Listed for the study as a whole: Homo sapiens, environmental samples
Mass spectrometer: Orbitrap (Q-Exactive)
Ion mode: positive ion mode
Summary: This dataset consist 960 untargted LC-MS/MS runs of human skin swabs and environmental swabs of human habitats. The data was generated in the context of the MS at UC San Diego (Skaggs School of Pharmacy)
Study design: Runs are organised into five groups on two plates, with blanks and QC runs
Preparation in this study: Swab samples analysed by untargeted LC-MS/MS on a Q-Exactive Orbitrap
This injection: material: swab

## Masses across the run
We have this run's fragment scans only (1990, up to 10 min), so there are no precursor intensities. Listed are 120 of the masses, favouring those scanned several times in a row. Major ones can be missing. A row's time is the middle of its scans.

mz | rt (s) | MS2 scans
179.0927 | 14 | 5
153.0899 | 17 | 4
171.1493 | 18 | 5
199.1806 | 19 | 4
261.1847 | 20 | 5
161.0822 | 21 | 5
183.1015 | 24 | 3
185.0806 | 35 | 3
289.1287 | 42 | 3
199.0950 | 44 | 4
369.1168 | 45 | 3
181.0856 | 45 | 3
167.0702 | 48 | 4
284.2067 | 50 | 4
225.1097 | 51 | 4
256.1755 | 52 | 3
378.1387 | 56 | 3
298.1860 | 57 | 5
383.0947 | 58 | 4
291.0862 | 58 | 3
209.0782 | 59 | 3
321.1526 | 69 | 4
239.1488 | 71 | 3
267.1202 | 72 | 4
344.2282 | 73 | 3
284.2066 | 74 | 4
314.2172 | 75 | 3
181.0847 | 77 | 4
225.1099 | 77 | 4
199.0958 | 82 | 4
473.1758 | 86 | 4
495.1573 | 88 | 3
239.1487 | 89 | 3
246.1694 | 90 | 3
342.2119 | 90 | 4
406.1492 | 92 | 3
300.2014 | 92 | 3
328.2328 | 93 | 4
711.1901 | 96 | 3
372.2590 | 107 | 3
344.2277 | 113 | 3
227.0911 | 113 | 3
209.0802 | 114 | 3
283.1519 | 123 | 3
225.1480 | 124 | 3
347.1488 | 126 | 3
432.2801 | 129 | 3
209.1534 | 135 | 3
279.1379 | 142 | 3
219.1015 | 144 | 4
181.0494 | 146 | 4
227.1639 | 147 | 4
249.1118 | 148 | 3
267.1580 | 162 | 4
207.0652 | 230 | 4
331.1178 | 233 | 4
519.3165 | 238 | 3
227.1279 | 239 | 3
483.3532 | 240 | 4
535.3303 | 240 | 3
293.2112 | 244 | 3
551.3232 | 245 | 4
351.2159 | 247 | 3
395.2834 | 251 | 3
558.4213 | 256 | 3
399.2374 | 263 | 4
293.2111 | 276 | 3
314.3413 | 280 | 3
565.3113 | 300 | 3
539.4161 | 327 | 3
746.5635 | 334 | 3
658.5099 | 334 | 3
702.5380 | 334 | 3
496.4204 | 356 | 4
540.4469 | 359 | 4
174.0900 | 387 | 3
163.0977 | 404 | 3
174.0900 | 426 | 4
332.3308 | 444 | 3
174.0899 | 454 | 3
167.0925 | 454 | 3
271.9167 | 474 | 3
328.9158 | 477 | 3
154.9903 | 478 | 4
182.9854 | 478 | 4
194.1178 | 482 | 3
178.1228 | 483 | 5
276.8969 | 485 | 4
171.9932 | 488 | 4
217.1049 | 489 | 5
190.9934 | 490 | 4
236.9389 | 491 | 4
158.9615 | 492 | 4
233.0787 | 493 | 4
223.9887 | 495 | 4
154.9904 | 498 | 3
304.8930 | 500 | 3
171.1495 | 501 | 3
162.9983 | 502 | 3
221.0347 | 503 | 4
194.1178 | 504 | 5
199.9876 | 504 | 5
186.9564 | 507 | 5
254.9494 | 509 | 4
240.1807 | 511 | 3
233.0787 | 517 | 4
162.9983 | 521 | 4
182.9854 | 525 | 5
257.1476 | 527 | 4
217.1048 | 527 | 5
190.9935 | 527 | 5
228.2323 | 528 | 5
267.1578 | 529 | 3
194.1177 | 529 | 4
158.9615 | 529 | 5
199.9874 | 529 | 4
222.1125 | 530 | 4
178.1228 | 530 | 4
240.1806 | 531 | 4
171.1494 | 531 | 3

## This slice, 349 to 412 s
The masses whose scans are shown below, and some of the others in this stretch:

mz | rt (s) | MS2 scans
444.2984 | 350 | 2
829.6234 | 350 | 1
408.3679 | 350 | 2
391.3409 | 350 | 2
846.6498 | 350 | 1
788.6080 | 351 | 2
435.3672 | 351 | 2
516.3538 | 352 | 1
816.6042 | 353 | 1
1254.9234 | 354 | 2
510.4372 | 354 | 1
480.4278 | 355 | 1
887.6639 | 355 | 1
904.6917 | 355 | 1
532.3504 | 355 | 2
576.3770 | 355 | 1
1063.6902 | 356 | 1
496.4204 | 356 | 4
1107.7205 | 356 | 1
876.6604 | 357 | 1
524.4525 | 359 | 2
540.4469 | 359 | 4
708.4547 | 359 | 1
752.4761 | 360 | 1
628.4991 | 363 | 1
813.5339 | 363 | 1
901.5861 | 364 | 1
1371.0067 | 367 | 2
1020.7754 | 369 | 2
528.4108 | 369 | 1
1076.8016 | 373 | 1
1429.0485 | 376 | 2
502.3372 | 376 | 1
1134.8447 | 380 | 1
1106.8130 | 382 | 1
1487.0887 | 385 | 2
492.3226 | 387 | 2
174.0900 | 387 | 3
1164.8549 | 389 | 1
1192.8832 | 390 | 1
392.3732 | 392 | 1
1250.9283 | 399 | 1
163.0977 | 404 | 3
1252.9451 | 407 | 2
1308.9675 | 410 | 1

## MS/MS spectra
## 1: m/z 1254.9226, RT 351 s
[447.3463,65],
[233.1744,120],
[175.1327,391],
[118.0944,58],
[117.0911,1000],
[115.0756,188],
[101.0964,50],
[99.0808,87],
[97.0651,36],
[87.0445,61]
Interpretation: [M+NH4]+ of C63H128O22, probably CC(O)COC(C)COC(C)COC(C)COC(C)COC(C)COC(C)COC(C)COC(C)COC(C)COC(C)COC(C)COC(C)COC(C)COC(C)COC(C)COC(C)COC(C)COC(C)COC(C)COC(C)CO. Estimated probability 0.76.
Structure candidates for C63H128O22 [M+NH4]+, most likely first:
  CC(O)COC(C)COC(C)COC(C)COC(C)COC(C)COC(C)COC(C)COC(C)COC(C)COC(C)COC(C)COC(C)COC(C)COC(C)COC(C)COC(C)COC(C)COC(C)COC(C)COC(C)CO, p=76%
  none of these, p=24%
Peak formulas, by exact mass:
  447.3463 C28H47O4+
  233.1744 C12H25O4+
  175.1327 C9H19O3+
  117.0911 C6H13O2+
  115.0756 C6H11O2+
  101.0964 C6H13O+
  99.0808 C6H11O+
  87.0445 C4H7O2+

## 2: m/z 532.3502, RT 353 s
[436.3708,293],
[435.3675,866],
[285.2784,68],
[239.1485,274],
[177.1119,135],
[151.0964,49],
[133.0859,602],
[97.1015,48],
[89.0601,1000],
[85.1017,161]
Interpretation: Tentatively CCCCCCCCCCCCCCOCCOCCOCCOCCOCCOS(=O)(=O)O or a related isomer (C24H50O9S, [M+NH4]+). Estimated probability 0.59. Class: Organic sulfuric acids and derivatives.
Peak formulas, by exact mass:
  435.3675 C24H51O6+
  285.2784 C18H37O2+
  239.1485 C10H23O6+
  151.0964 C6H15O4+
  97.1015 C7H13+
  89.0601 C4H9O2+
  85.1017 C6H13+

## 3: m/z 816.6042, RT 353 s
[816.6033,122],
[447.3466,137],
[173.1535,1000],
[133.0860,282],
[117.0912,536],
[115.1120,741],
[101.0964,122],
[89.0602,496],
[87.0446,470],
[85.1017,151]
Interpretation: Likely formula C41H82O14 ([M+NH4]+, ion C41H86NO14+). This scan alone may not settle the call. Estimated probability 0.84.
Structure candidates for C41H82O14 [M+NH4]+, most likely first:
  CCCCCCCCCCCCCCCCC(=O)OCCOCCOCCOCCOCCOCCOCCOCCOCCOCCOCCOCCO (in silico), p=16%
  none of these, p=84%
Peak formulas, by exact mass:
  816.6033 precursor
  447.3466 C28H47O4+
  173.1535 C10H21O2+
  117.0912 C6H13O2+
  115.1120 C7H15O+
  101.0964 C6H13O+
  89.0602 C4H9O2+
  87.0446 C4H7O2+
  85.1017 C6H13+

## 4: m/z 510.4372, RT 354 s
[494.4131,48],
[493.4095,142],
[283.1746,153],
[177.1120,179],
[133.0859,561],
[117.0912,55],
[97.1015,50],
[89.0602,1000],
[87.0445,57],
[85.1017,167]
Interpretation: Tentatively CCCCCCCCCCCCCCCOCCOCCOCCOCCOCCOCCO or a related isomer (C27H56O7, [M+NH4]+). Estimated probability 0.51. Class: Organooxygen compounds.
Peak formulas, by exact mass:
  493.4095 C27H57O7+
  283.1746 C12H27O7+
  117.0912 C6H13O2+
  97.1015 C7H13+
  87.0445 C4H7O2+
  85.1017 C6H13+

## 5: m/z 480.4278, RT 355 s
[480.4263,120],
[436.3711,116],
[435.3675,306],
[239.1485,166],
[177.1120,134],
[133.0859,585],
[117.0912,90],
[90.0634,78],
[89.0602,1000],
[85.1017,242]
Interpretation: Tentatively 2-[2-[2-[2-(2-hexadecoxyethoxy)ethoxy]ethoxy]ethoxy]ethanol, CCCCCCCCCCCCCCCCOCCOCCOCCOCCOCCO or a related isomer (C26H54O6, [M+NH4]+). Estimated probability 0.58.
Peak formulas, by exact mass:
  480.4263 precursor
  435.3675 C24H51O6+
  239.1485 C10H23O6+
  117.0912 C6H13O2+
  85.1017 C6H13+

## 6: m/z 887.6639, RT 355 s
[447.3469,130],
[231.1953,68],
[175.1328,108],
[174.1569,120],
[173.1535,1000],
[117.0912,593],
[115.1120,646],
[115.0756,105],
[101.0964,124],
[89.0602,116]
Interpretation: Tentative composition C46H95O15+. Estimated probability 0.61.
Structure candidates for C46H94O15 [M+H]+, most likely first:
  CCCCOCC(C)OCC(C)OCC(C)OCC(C)OCC(C)OCC(C)OCC(C)OCC(C)OCC(C)OCC(C)OCC(C)OCC(C)OCC(C)OCC(C)O, p=18%
  CCCCOC(C)COC(C)COC(C)COC(C)COC(C)COC(C)COC(C)COC(C)COC(C)COC(C)COC(C)COC(C)COC(C)COC(C)CO, p=12%
  none of these, p=70%
Peak formulas, by exact mass:
  447.3469 C28H47O4+
  231.1953 C13H27O3+
  175.1328 C9H19O3+
  173.1535 C10H21O2+
  117.0912 C6H13O2+
  115.1120 C7H15O+
  115.0756 C6H11O2+
  101.0964 C6H13O+
  89.0602 C4H9O2+

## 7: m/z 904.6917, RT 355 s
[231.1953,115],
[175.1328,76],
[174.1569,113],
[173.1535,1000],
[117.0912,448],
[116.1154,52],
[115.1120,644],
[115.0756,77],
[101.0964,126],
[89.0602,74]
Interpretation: Tentative composition C46H98NO15+. Estimated probability 0.66. Class: Organooxygen compounds.
Structure candidates for C46H94O15 [M+NH4]+, most likely first:
  CCCCOCC(C)OCC(C)OCC(C)OCC(C)OCC(C)OCC(C)OCC(C)OCC(C)OCC(C)OCC(C)OCC(C)OCC(C)OCC(C)OCC(C)O, p=43%
  CCCCOC(C)COC(C)COC(C)COC(C)COC(C)COC(C)COC(C)COC(C)COC(C)COC(C)COC(C)COC(C)COC(C)COC(C)CO, p=9%
  none of these, p=48%
Peak formulas, by exact mass:
  231.1953 C13H27O3+
  175.1328 C9H19O3+
  173.1535 C10H21O2+
  117.0912 C6H13O2+
  115.1120 C7H15O+
  115.0756 C6H11O2+
  101.0964 C6H13O+
  89.0602 C4H9O2+

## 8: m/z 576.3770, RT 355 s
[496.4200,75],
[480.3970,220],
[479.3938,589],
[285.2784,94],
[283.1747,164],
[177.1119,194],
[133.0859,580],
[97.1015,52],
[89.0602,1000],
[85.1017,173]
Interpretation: Tentatively CCCCCCCCCCCCCCOCCOCCOCCOCCOCCOCCOS(=O)(=O)O or a related isomer (C26H54O10S, [M+NH4]+). Estimated probability 0.54. Class: Organic sulfuric acids and derivatives.
Peak formulas, by exact mass:
  479.3938 C26H55O7+
  285.2784 C18H37O2+
  283.1747 C12H27O7+
  97.1015 C7H13+
  89.0602 C4H9O2+
  85.1017 C6H13+

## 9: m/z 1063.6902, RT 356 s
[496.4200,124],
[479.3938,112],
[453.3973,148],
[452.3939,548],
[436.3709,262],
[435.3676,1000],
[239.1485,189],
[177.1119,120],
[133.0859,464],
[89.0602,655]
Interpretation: Low-mass fragments fit 89.0602 C4H9O2+. Often a marker: 89.0602 (polyethylene glycol unit); isomers are possible.

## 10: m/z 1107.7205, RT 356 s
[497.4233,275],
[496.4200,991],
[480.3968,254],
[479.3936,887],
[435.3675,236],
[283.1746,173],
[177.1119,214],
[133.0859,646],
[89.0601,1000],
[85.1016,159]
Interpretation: Low-mass fragments fit 89.0601 C4H9O2+, 85.1016 C6H13+. Often a marker: 89.0601 (polyethylene glycol unit); isomers are possible.

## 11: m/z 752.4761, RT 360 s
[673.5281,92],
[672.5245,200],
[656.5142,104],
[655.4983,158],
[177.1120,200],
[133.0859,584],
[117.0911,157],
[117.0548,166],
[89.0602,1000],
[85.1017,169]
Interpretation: Low-mass fragments fit 117.0911 C6H13O2+, 117.0548 C5H9O3+, 89.0602 C4H9O2+, 85.1017 C6H13+. Often a marker: 89.0602 (polyethylene glycol unit); isomers are possible.

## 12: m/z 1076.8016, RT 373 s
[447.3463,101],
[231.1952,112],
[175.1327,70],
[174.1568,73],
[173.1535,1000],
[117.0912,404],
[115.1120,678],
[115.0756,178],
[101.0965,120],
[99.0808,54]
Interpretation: Low-mass fragments fit 117.0912 C6H13O2+, 115.1120 C7H15O+, 115.0756 C6H11O2+, 101.0965 C6H13O+, 99.0808 C6H11O+.

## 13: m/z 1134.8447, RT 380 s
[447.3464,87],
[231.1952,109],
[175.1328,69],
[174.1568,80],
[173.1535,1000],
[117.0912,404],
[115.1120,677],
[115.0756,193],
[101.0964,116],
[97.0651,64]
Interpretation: Low-mass fragments fit 117.0912 C6H13O2+, 115.1120 C7H15O+, 115.0756 C6H11O2+, 101.0964 C6H13O+, 97.0651 C6H9O+.

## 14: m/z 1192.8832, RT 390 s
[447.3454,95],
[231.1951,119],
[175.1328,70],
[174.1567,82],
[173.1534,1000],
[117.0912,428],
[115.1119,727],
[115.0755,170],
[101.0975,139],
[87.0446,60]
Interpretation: Low-mass fragments fit 117.0912 C6H13O2+, 115.1119 C7H15O+, 115.0755 C6H11O2+, 87.0446 C4H7O2+.

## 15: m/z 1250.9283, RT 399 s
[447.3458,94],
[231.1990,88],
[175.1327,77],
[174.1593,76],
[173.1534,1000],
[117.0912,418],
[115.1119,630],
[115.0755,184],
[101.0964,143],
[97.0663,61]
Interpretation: Low-mass fragments fit 117.0912 C6H13O2+, 115.1119 C7H15O+, 115.0755 C6H11O2+, 101.0964 C6H13O+.

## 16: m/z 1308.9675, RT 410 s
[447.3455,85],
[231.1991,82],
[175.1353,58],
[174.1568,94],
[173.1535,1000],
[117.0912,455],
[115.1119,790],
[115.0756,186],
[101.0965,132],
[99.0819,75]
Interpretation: Low-mass fragments fit 117.0912 C6H13O2+, 115.1119 C7H15O+, 115.0756 C6H11O2+, 101.0965 C6H13O+.

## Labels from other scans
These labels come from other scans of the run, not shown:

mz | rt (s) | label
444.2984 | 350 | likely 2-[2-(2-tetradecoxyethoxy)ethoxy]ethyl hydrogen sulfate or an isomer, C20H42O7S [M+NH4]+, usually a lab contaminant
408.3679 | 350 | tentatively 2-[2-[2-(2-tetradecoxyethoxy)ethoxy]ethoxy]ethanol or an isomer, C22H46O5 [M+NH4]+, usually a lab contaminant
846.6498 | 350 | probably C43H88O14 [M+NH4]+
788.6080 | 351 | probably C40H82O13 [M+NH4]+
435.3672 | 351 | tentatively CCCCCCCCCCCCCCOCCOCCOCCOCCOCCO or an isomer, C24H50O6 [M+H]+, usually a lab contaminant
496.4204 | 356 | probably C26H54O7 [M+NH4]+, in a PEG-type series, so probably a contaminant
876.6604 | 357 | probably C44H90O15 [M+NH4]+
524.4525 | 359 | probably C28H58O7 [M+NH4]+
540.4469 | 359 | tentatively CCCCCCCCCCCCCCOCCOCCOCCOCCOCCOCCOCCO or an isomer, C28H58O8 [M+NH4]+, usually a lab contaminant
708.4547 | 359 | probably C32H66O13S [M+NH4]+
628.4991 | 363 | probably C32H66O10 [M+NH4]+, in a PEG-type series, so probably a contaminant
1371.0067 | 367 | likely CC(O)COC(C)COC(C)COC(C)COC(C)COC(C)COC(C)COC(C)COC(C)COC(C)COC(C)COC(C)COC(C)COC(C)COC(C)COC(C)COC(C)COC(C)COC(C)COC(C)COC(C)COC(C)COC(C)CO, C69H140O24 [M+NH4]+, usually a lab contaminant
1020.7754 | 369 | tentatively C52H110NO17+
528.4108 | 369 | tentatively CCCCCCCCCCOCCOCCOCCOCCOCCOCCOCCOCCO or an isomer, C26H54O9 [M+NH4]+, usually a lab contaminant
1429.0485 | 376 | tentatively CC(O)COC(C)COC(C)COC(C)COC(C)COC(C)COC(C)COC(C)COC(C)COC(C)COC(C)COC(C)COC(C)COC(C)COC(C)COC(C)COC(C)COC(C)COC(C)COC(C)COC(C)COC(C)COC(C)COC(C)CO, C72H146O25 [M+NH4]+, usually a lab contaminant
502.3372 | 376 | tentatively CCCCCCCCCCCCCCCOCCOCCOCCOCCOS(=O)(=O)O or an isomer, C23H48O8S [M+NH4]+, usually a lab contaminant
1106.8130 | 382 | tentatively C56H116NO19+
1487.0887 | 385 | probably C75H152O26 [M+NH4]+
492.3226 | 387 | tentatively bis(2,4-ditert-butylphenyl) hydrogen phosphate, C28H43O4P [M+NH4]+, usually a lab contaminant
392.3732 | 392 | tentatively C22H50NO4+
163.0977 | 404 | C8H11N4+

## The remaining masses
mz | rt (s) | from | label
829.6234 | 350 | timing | probably [M+H]+ of the molecule that gives 846.6498 (C43H88O14)
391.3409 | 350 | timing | probably [M+H]+ of the molecule that gives 408.3679 (C22H46O5), usually a lab contaminant
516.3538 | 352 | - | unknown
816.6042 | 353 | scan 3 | probably C41H82O14 [M+NH4]+
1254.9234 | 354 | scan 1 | likely CC(O)COC(C)COC(C)COC(C)COC(C)COC(C)COC(C)COC(C)COC(C)COC(C)COC(C)COC(C)COC(C)COC(C)COC(C)COC(C)COC(C)COC(C)COC(C)COC(C)COC(C)CO, C63H128O22 [M+NH4]+, usually a lab contaminant
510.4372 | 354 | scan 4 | tentatively CCCCCCCCCCCCCCCOCCOCCOCCOCCOCCOCCO or an isomer, C27H56O7 [M+NH4]+, usually a lab contaminant
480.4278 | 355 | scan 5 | tentatively 2-[2-[2-[2-(2-hexadecoxyethoxy)ethoxy]ethoxy]ethoxy]ethanol or an isomer, C26H54O6 [M+NH4]+, usually a lab contaminant
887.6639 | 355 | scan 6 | tentatively C46H95O15+
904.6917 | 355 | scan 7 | tentatively C46H98NO15+
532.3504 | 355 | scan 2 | tentatively CCCCCCCCCCCCCCOCCOCCOCCOCCOCCOS(=O)(=O)O or an isomer, C24H50O9S [M+NH4]+, usually a lab contaminant
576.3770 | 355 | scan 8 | tentatively CCCCCCCCCCCCCCOCCOCCOCCOCCOCCOCCOS(=O)(=O)O or an isomer, C26H54O10S [M+NH4]+, usually a lab contaminant
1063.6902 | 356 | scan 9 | unknown
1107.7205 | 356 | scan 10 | unknown
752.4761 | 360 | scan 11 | unknown
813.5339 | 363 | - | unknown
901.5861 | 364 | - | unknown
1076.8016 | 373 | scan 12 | unknown
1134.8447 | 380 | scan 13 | unknown
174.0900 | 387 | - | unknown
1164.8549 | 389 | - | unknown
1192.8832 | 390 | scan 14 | unknown
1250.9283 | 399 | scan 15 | unknown
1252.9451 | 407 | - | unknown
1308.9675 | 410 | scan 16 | unknown

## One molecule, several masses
- At 350 s, 2 masses probably come from one molecule, tentatively 2-[2-[2-(2-tetradecoxyethoxy)ethoxy]ethoxy]ethanol or an isomer (C22H46O5), usually a lab contaminant: 408.3679 [M+NH4]+ and 391.3409 [M+H]+.
- At 350 s, 2 masses probably come from one molecule, C43H88O14: 846.6498 [M+NH4]+ and 829.6234 [M+H]+.